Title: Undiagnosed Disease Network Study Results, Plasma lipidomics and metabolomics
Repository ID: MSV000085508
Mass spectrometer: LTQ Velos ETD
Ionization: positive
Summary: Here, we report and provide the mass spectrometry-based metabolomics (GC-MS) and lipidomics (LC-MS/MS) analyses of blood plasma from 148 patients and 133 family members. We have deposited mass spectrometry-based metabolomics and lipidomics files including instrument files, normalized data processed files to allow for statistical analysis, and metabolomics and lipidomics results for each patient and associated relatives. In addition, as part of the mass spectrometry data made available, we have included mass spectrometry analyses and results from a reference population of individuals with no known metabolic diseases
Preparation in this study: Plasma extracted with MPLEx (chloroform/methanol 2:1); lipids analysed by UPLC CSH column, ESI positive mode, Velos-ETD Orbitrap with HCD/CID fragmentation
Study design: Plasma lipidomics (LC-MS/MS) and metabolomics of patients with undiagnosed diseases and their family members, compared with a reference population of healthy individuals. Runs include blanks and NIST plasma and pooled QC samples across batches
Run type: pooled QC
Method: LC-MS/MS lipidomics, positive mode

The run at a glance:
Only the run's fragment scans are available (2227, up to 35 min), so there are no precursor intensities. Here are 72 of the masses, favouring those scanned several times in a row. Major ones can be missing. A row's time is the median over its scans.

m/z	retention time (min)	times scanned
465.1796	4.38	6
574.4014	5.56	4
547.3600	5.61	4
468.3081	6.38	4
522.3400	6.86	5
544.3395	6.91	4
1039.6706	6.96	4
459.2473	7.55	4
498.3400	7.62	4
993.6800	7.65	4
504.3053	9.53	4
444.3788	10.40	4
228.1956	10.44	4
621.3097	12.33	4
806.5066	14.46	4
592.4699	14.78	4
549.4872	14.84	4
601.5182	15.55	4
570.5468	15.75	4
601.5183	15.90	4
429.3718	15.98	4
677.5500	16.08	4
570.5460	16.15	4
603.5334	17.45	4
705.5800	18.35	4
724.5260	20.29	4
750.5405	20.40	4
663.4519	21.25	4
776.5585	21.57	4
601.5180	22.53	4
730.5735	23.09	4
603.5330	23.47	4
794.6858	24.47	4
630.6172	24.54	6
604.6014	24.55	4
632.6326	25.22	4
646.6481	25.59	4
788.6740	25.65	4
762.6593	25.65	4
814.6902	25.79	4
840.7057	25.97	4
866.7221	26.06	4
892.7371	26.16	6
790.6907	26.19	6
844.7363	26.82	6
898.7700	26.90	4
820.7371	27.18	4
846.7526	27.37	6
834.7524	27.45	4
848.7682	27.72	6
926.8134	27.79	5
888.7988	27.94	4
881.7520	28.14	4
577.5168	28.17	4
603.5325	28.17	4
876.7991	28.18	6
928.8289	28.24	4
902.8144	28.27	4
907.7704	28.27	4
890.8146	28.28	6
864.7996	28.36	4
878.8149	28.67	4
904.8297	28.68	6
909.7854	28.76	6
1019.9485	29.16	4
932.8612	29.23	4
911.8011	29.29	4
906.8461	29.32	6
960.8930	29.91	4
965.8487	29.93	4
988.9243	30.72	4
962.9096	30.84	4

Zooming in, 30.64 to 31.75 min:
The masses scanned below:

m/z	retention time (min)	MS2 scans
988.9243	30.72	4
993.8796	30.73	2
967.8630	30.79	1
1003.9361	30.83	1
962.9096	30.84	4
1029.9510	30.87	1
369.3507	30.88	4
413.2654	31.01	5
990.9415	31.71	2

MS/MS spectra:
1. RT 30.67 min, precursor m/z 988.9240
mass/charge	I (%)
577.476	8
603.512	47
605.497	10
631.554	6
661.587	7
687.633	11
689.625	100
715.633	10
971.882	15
Best ion formula, uncertain: C63H122NO6+. A better scan would help confirm this.

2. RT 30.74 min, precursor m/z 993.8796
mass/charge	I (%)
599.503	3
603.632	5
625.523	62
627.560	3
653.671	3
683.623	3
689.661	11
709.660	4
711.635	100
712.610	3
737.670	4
Composition C63H118NaO6+; not identified further. A better scan would help confirm this.

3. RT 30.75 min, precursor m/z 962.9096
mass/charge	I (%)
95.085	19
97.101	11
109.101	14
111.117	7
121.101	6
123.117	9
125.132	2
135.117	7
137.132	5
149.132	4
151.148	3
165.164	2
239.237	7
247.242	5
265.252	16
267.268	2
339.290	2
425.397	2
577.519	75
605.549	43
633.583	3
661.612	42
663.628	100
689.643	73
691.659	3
Level 3: TG 58:1 | C61H116O6 | [M+NH4]+.
Peaks: 95.085 C7H11+; 97.101 C7H13+; 109.101 C8H13+; 111.117 C8H15+; 121.101 C9H13+; 123.117 C9H15+; 135.117 C10H15+; 137.132 C10H17+; 239.237 C16H31O+; 247.242 C18H31+; 265.252 C18H33O+; 577.519 C37H69O4+; 605.549 C39H73O4+; 661.612 C43H81O4+; 663.628 C43H83O4+; 689.643 C45H85O4+

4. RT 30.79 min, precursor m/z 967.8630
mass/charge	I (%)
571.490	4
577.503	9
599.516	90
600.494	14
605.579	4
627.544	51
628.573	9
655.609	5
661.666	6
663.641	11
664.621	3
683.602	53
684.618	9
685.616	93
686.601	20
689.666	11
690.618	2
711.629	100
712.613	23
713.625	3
Comes out with scan 3, and together they fit one molecule, C61H116O6, as [M+NH4]+ there and [M+Na]+ here. Going by this scan only: Best ion formula, uncertain: C63H115O6+. A better scan would help confirm this.

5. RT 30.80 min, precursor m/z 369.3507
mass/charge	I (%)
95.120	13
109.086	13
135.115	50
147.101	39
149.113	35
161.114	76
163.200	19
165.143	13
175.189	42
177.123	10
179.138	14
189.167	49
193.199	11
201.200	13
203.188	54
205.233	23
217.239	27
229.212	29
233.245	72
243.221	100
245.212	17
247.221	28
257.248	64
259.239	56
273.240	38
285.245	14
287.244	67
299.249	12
Composition C27H45+; not identified further. A better scan would help confirm this. Much of the strong signal is not assigned to this ion.

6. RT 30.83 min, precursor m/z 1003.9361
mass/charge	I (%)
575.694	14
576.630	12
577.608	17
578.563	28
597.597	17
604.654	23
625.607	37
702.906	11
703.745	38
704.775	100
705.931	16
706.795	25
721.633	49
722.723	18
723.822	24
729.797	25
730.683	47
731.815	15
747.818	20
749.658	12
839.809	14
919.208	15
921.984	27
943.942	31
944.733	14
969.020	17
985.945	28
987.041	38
Best ion formula, uncertain: C63H123N2O6+. This ion alone may not settle the call.

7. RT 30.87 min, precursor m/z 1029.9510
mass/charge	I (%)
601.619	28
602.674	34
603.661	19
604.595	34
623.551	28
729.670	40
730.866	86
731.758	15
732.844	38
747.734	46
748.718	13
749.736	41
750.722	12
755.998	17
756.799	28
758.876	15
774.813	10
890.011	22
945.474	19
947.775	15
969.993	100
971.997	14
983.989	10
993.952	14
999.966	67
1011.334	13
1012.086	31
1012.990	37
Best ion formula, uncertain: C65H125N2O6+. This ion alone may not settle the call.

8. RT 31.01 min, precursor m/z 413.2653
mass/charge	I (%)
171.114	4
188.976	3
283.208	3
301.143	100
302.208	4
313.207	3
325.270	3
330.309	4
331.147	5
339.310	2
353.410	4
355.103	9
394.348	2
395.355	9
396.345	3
Best ion formula, uncertain: C24H38NaO4+.

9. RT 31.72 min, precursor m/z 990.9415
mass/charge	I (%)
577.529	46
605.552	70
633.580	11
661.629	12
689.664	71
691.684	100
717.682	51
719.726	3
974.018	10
Composition C63H124NO6+; not identified further. A better scan would help confirm this.

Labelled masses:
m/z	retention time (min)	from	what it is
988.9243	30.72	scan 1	tentatively C63H122NO6+
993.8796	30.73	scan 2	probably C63H118NaO6+
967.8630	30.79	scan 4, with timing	tentatively C63H115O6+, though it may just be [M+Na]+ of the molecule that gives 962.9096 (TG 58:1)
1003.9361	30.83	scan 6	tentatively C63H123N2O6+
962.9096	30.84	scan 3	TG 58:1, C61H116O6 [M+NH4]+
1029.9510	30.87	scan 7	tentatively C65H125N2O6+
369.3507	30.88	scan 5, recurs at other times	probably C27H45+ (the spectrum may be mixed) (perhaps background, or a peak's tail)
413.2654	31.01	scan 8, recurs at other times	tentatively C24H38NaO4+ (perhaps background, or a peak's tail)
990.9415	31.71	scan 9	probably C63H124NO6+